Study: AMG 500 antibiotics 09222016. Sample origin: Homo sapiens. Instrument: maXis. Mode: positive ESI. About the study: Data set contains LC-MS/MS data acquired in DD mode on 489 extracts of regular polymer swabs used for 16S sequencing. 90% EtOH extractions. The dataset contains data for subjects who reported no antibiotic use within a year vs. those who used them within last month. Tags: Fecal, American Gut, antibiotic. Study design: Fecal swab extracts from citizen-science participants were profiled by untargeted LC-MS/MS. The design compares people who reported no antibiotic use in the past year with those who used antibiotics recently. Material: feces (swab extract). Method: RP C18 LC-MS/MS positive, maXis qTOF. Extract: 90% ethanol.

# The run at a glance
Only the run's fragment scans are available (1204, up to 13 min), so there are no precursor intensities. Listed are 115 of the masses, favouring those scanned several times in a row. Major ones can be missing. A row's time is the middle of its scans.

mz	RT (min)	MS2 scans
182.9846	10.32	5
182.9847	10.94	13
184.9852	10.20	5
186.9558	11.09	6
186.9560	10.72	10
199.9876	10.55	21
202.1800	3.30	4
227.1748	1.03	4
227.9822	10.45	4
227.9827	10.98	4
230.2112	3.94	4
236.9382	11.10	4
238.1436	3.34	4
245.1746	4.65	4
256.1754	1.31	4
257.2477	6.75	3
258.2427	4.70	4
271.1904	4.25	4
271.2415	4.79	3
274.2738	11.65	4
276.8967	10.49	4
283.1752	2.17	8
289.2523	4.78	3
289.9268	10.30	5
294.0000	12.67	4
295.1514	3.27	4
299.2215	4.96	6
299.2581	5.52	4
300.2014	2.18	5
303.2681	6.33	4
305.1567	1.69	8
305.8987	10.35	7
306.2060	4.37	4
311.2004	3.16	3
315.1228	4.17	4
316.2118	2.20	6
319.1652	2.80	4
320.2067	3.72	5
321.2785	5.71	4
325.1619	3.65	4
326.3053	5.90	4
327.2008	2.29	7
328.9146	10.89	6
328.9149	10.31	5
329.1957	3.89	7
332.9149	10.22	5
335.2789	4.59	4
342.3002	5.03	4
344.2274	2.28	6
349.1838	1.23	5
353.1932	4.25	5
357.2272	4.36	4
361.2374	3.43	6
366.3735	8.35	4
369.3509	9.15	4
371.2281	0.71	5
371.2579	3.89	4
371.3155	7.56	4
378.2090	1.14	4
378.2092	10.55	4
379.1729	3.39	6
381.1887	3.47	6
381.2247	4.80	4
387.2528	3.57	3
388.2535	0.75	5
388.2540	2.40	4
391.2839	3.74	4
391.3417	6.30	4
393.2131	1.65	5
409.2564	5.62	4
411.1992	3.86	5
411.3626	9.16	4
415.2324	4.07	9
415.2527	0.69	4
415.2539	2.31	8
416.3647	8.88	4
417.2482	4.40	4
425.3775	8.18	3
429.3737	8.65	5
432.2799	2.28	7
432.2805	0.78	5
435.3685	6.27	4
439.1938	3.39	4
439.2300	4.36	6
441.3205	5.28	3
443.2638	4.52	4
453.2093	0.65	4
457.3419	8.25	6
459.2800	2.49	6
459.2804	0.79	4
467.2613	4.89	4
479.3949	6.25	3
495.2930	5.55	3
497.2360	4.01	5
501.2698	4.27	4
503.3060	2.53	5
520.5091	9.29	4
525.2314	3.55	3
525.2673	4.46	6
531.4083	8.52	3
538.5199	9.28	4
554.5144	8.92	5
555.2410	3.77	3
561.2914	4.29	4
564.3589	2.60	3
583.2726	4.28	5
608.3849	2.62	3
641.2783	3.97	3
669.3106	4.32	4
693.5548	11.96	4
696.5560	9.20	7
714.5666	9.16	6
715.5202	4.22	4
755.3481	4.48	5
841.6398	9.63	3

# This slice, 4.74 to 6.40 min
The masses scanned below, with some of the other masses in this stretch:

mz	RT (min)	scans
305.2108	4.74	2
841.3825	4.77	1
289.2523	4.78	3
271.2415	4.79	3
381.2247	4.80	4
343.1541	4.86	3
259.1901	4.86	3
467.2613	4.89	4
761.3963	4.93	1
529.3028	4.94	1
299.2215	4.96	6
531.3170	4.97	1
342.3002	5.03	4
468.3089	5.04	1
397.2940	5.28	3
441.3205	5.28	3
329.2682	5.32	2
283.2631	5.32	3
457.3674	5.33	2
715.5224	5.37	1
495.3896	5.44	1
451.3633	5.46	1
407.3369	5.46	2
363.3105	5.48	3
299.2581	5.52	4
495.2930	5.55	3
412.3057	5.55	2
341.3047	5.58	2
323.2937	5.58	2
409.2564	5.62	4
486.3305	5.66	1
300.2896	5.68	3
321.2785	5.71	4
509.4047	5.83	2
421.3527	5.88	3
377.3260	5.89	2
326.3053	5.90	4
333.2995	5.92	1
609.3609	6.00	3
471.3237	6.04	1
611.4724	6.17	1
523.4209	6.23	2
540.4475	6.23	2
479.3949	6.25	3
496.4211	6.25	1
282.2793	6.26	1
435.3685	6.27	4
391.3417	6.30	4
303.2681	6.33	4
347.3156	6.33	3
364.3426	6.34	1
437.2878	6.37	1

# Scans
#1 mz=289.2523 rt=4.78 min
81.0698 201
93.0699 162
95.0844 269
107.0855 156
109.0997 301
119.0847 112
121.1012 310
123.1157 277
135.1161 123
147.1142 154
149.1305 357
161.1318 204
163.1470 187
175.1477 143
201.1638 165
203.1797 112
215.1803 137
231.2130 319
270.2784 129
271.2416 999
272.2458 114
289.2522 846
C20H33O+; most likely C20H32O as [M+H]+. No structure assigned.
Peak assignments:
289.2522 precursor
271.2416 C20H31+
175.1477 C13H19+
163.1470 C12H19+
161.1318 C12H17+
135.1161 C10H15+
123.1157 C9H15+
121.1012 C9H13+
119.0847 C9H11+
109.0997 C8H13+
107.0855 C8H11+
95.0844 C7H11+
93.0699 C7H9+
81.0698 C6H9+

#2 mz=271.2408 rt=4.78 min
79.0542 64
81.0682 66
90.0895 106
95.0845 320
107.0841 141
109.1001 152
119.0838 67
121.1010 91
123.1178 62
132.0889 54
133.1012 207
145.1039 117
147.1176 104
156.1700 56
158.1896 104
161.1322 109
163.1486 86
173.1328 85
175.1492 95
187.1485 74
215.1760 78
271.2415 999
Appears at about the same time as scan 1, and the two masses fit one molecule, C20H32O, as [M+H]+ there and [M+H-H2O]+ here. So this ion is probably C20H31+.

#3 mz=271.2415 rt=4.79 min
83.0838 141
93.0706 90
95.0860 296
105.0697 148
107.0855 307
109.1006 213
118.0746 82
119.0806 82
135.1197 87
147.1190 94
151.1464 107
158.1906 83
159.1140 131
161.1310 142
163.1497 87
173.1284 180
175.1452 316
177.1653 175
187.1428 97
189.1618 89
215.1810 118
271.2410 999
Elutes with scan 1, and together they fit one molecule, C20H32O, as [M+H]+ there and [M+H-H2O]+ here. The ion is then C20H31+.

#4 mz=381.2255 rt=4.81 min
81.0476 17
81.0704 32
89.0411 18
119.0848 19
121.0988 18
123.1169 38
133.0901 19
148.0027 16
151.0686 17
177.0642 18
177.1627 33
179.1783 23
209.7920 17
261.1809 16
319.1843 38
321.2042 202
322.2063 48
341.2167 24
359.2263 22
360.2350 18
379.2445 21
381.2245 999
Ion formula probably C19H34NaO6+. A better scan would help confirm this.
Peak assignments:
381.2245 precursor
321.2042 C19H29O4+
261.1809 C15H26NaO2+
179.1783 C13H23+
177.1627 C13H21+
123.1169 C9H15+
119.0848 C9H11+
81.0704 C6H9+

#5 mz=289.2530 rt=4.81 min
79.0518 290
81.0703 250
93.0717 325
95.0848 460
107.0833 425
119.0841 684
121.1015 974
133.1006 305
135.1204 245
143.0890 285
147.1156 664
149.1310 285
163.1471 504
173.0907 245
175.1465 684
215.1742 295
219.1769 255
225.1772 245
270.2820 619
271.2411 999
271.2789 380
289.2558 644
Losses from the precursor: H2O to 271.2411. By mass alone: 163.1471 C12H19+, 149.1310 C11H17+, 147.1156 C11H15+, 133.1006 C10H13+, 95.0848 C7H11+.

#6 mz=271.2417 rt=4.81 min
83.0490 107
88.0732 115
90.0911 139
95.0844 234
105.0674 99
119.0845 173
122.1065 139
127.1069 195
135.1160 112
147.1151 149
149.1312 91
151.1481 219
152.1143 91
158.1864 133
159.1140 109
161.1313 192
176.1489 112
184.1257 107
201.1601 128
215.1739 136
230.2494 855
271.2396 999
Appears at about the same time as scan 1, and together they fit one molecule, C20H32O, as [M+H]+ there and [M+H-H2O]+ here. The ion is then C20H31+.

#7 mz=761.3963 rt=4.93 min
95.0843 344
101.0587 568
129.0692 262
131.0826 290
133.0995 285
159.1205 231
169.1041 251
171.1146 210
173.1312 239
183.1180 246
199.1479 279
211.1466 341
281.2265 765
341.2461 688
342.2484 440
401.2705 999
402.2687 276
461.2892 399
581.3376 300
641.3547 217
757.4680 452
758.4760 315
By mass alone: 173.1312 C13H17+, 129.0692 C10H9+, 95.0843 C7H11+.

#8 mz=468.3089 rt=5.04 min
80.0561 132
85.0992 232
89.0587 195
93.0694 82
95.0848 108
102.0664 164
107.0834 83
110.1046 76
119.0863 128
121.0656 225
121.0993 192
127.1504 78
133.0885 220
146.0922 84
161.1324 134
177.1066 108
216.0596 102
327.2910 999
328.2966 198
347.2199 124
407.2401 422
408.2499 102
Ion formula probably C22H47NO7P+.

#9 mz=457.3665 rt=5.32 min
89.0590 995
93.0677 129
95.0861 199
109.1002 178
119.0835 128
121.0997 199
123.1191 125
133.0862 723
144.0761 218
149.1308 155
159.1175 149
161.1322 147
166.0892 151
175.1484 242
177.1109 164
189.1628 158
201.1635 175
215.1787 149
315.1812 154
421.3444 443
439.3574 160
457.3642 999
Ion formula C30H49O3+; adduct and structure open.

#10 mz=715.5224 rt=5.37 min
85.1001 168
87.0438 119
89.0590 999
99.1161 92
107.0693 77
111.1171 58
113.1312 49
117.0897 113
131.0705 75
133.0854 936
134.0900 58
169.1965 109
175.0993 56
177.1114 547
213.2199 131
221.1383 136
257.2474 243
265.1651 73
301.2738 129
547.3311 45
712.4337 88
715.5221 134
C36H75O13+; most likely C36H74O13 as [M+H]+. No structure assigned. Likely class: Organooxygen compounds.
Peak assignments:
715.5221 precursor
547.3311 C24H51O13+
213.2199 C14H29O+
177.1114 C8H17O4+
133.0854 C6H13O3+
131.0705 C6H11O3+
117.0897 C6H13O2+
113.1312 C8H17+
111.1171 C8H15+
107.0693 C4H11O3+
99.1161 C7H15+
89.0590 C4H9O2+
87.0438 C4H7O2+
85.1001 C6H13+

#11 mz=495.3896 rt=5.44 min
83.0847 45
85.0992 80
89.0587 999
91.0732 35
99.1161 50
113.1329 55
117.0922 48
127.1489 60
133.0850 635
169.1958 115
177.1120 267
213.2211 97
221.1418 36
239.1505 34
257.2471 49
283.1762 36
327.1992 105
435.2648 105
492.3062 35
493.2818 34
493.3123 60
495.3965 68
C26H55O8+; most likely C26H54O8 as [M+H]+. No structure assigned. Likely class: Organooxygen compounds.
Peak assignments:
327.1992 C14H31O8+
177.1120 C8H17O4+
133.0850 C6H13O3+
99.1161 C7H15+
89.0587 C4H9O2+
83.0847 C6H11+
Ranked candidates for C26H54O8 [M+H]+:
Dodecylheptaglycol, CCCCCCCCCCCCOCCOCCOCCOCCOCCOCCOCCO 49%
other 51%

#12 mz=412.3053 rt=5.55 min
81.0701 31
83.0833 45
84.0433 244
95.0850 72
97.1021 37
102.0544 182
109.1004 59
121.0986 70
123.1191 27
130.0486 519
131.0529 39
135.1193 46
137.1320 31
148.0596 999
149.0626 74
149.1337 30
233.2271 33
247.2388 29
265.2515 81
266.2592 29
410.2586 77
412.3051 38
A weak lead: FA 18:1 amide of glutamic acid, C23H41NO5, [M+H]+.
Peak assignments:
412.3051 precursor
265.2515 C18H33O+
148.0596 C5H10NO4+
130.0486 C5H8NO3+
109.1004 C8H13+
102.0544 C4H8NO2+
95.0850 C7H11+
84.0433 C4H6NO+

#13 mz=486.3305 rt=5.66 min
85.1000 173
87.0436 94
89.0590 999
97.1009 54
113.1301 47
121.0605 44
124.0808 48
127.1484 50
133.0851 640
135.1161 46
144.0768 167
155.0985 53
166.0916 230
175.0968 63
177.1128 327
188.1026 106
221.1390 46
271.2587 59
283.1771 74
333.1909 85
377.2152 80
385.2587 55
By mass alone: 133.0851 C6H13O3+, 97.1009 C7H13+, 89.0590 C4H9O2+, 87.0436 C4H7O2+. Commonly read as 133.0851 (polyethylene glycol unit), 89.0590 (polyethylene glycol unit), though other structures fit.

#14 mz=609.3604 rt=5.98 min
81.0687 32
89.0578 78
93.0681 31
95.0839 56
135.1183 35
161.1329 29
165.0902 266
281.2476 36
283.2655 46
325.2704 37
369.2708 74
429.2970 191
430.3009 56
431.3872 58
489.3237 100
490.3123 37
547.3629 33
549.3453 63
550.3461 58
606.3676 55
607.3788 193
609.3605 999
By mass alone: 81.0687 C6H9+.

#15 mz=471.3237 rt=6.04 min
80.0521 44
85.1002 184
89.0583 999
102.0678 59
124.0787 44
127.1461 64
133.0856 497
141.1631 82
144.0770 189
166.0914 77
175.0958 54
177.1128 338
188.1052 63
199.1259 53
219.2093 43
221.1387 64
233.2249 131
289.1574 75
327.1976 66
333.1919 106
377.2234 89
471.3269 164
By mass alone: 141.1631 C10H21+, 133.0856 C6H13O3+, 85.1002 C6H13+. Commonly read as 133.0856 (polyethylene glycol unit), though other structures fit.

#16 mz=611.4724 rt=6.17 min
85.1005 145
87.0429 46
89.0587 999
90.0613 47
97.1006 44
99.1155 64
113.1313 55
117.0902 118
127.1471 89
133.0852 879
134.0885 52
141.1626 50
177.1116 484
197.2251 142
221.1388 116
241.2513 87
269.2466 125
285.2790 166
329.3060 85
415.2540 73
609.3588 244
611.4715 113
Tentatively CCCCCCCCCCCCCCOCCOCCOCCOCCOCCOCCOCCOCCOCCO or a related isomer (C32H66O10, [M+H]+). Likely class: Organooxygen compounds.
Peak assignments:
611.4715 precursor
269.2466 C17H33O2+
241.2513 C16H33O+
197.2251 C14H29+
177.1116 C8H17O4+
141.1626 C10H21+
133.0852 C6H13O3+
127.1471 C9H19+
117.0902 C6H13O2+
113.1313 C8H17+
99.1155 C7H15+
97.1006 C7H13+
89.0587 C4H9O2+
87.0429 C4H7O2+
85.1005 C6H13+
Ranked candidates for C32H66O10 [M+H]+:
CCCCCCCCCCCCCCOCCOCCOCCOCCOCCOCCOCCOCCOCCO 40%
other 60%

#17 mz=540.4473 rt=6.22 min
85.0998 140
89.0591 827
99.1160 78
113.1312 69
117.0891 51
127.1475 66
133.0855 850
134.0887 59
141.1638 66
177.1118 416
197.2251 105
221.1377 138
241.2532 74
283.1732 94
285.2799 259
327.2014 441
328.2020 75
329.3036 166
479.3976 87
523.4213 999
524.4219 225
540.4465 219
Ion formula C28H62NO8+; adduct and structure open. Another ion of the same compound would help confirm this.
Peak assignments:
540.4465 precursor
283.1732 C12H27O7+
197.2251 C14H29+
141.1638 C10H21+
127.1475 C9H19+
113.1312 C8H17+
99.1160 C7H15+
85.0998 C6H13+

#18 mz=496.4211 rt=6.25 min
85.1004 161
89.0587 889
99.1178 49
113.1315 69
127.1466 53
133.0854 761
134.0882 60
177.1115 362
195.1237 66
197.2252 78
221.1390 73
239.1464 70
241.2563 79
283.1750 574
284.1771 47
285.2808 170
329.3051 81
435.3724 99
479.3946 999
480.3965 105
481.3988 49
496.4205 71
Ion formula C26H58NO7+; adduct and structure open. Likely class: Organooxygen compounds.
Peak assignments:
496.4205 precursor
197.2252 C14H29+
127.1466 C9H19+
113.1315 C8H17+
85.1004 C6H13+

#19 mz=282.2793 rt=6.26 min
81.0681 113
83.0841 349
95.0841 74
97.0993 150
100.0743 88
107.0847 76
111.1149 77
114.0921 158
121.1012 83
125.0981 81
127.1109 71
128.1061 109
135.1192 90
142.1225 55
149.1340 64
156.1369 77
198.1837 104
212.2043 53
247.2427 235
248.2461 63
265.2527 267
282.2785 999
C18H36NO+; most likely C18H35NO as [M+H]+. No structure assigned.

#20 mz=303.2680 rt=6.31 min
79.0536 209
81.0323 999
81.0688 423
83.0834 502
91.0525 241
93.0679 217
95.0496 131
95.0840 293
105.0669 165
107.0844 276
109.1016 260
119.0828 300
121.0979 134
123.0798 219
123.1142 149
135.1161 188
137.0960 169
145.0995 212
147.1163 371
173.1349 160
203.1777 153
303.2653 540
Ion formula probably C21H35O+. A better scan would help confirm this.
Peak assignments:
303.2653 precursor
203.1777 C15H23+
147.1163 C11H15+
145.0995 C11H13+
137.0960 C9H13O+
135.1161 C10H15+
123.0798 C8H11O+
107.0844 C8H11+
95.0840 C7H11+
95.0496 C6H7O+
81.0688 C6H9+
81.0323 C5H5O+
79.0536 C6H7+

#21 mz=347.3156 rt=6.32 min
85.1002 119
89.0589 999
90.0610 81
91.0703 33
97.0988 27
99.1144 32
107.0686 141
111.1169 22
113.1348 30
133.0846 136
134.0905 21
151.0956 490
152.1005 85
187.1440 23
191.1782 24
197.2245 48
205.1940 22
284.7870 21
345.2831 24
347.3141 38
Tentatively 2-[2-(2-tetradecoxyethoxy)ethoxy]ethanol, CCCCCCCCCCCCCCOCCOCCOCCO or a related isomer (C20H42O4, [M+H]+). Likely class: Organooxygen compounds.
Peak assignments:
347.3141 precursor
197.2245 C14H29+
151.0956 C6H15O4+
85.1002 C6H13+

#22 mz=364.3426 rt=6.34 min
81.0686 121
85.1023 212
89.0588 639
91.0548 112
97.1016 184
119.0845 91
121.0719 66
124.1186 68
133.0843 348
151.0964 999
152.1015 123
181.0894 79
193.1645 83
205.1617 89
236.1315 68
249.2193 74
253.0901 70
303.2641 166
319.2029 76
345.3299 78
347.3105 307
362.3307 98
Comes out with scan 21, and the two masses fit one molecule, C20H42O4, as [M+H]+ there and [M+NH4]+ here. That would make the ion C20H46NO4+.
Peak assignments:
151.0964 C6H15O4+
119.0845 C9H11+
97.1016 C7H13+
81.0686 C6H9+
Ranked candidates for C20H42O4 [M+NH4]+:
2-[2-(2-tetradecoxyethoxy)ethoxy]ethanol, CCCCCCCCCCCCCCOCCOCCOCCO 39%
other 61%

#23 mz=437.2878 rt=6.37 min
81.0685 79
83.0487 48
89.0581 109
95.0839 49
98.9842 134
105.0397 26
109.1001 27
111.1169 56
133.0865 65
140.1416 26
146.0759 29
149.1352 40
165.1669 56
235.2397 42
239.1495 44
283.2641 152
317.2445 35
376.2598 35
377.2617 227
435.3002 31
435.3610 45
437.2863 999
Ion formula probably C23H42NaO6+. A better scan would help confirm this.

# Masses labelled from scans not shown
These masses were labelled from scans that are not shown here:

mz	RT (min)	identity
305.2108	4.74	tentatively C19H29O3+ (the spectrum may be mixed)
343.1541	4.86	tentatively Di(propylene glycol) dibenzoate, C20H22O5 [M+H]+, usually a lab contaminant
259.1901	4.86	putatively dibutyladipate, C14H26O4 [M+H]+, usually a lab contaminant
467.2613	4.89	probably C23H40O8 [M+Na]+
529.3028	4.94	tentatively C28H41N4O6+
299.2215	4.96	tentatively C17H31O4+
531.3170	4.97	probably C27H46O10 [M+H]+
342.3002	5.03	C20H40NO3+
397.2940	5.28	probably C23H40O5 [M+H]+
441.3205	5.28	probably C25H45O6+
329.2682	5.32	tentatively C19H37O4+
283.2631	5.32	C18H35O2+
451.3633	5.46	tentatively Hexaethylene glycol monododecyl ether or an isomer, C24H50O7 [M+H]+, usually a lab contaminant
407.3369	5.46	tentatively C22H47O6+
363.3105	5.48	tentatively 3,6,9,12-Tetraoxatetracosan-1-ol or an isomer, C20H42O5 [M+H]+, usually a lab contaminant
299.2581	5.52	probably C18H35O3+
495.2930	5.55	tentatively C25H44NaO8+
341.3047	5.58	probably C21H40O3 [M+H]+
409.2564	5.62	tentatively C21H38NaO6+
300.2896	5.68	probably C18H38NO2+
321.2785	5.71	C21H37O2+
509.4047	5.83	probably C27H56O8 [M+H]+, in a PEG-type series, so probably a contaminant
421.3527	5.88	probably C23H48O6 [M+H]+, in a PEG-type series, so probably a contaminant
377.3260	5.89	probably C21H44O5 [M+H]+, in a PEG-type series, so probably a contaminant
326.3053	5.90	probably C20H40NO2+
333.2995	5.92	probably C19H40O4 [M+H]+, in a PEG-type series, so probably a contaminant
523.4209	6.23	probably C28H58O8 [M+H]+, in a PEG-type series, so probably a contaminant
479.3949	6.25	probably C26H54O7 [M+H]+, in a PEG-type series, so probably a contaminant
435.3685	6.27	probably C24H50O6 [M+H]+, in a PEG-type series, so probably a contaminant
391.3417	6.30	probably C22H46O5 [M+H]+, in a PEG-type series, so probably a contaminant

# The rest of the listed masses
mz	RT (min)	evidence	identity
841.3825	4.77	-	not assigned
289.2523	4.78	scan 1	probably C20H32O [M+H]+
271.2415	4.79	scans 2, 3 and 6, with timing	probably [M+H-H2O]+ of the molecule that gives 289.2523 (C20H32O)
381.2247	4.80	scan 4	tentatively C19H34NaO6+
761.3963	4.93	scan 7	not assigned
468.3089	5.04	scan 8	tentatively C22H47NO7P+
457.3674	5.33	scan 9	probably C30H49O3+
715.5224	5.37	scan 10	probably C36H74O13 [M+H]+
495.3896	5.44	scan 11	probably C26H54O8 [M+H]+
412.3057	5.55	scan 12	tentatively FA 18:1 amide of glutamic acid, C23H41NO5 [M+H]+
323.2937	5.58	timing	probably [M+H-H2O]+ of the molecule that gives 341.3047 (C21H40O3)
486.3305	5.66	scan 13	not assigned
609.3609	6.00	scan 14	not assigned
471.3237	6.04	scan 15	not assigned
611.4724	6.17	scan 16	tentatively CCCCCCCCCCCCCCOCCOCCOCCOCCOCCOCCOCCOCCOCCO or an isomer, C32H66O10 [M+H]+, usually a lab contaminant
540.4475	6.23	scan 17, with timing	probably [M+NH4]+ of the molecule that gives 523.4209 (C28H58O8), in a PEG-type series, so probably a contaminant
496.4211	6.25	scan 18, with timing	probably [M+NH4]+ of the molecule that gives 479.3949 (C26H54O7), in a PEG-type series, so probably a contaminant
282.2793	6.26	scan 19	probably C18H35NO [M+H]+
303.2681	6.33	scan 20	tentatively C21H35O+
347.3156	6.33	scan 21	tentatively 2-[2-(2-tetradecoxyethoxy)ethoxy]ethanol or an isomer, C20H42O4 [M+H]+, usually a lab contaminant
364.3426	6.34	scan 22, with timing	probably [M+NH4]+ of the molecule that gives 347.3156 (tentatively 2-[2-(2-tetradecoxyethoxy)ethoxy]ethanol or an isomer), usually a lab contaminant
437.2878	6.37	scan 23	tentatively C23H42NaO6+

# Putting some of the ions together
- At 4.78 min, 2 masses probably come from one molecule, C20H32O: 289.2523 [M+H]+ and 271.2415 [M+H-H2O]+.
- At 5.58 min, 2 masses probably come from one molecule, C21H40O3: 341.3047 [M+H]+ and 323.2937 [M+H-H2O]+.
- At 6.23 min, 2 masses probably come from one molecule, C28H58O8, in a PEG-type series, so probably a contaminant: 523.4209 [M+H]+ and 540.4475 [M+NH4]+.
- At 6.25 min, 2 masses probably come from one molecule, C26H54O7, in a PEG-type series, so probably a contaminant: 479.3949 [M+H]+ and 496.4211 [M+NH4]+.
- At 6.33 min, 2 masses probably come from one molecule, tentatively 2-[2-(2-tetradecoxyethoxy)ethoxy]ethanol or an isomer (C20H42O4), usually a lab contaminant: 347.3156 [M+H]+ and 364.3426 [M+NH4]+.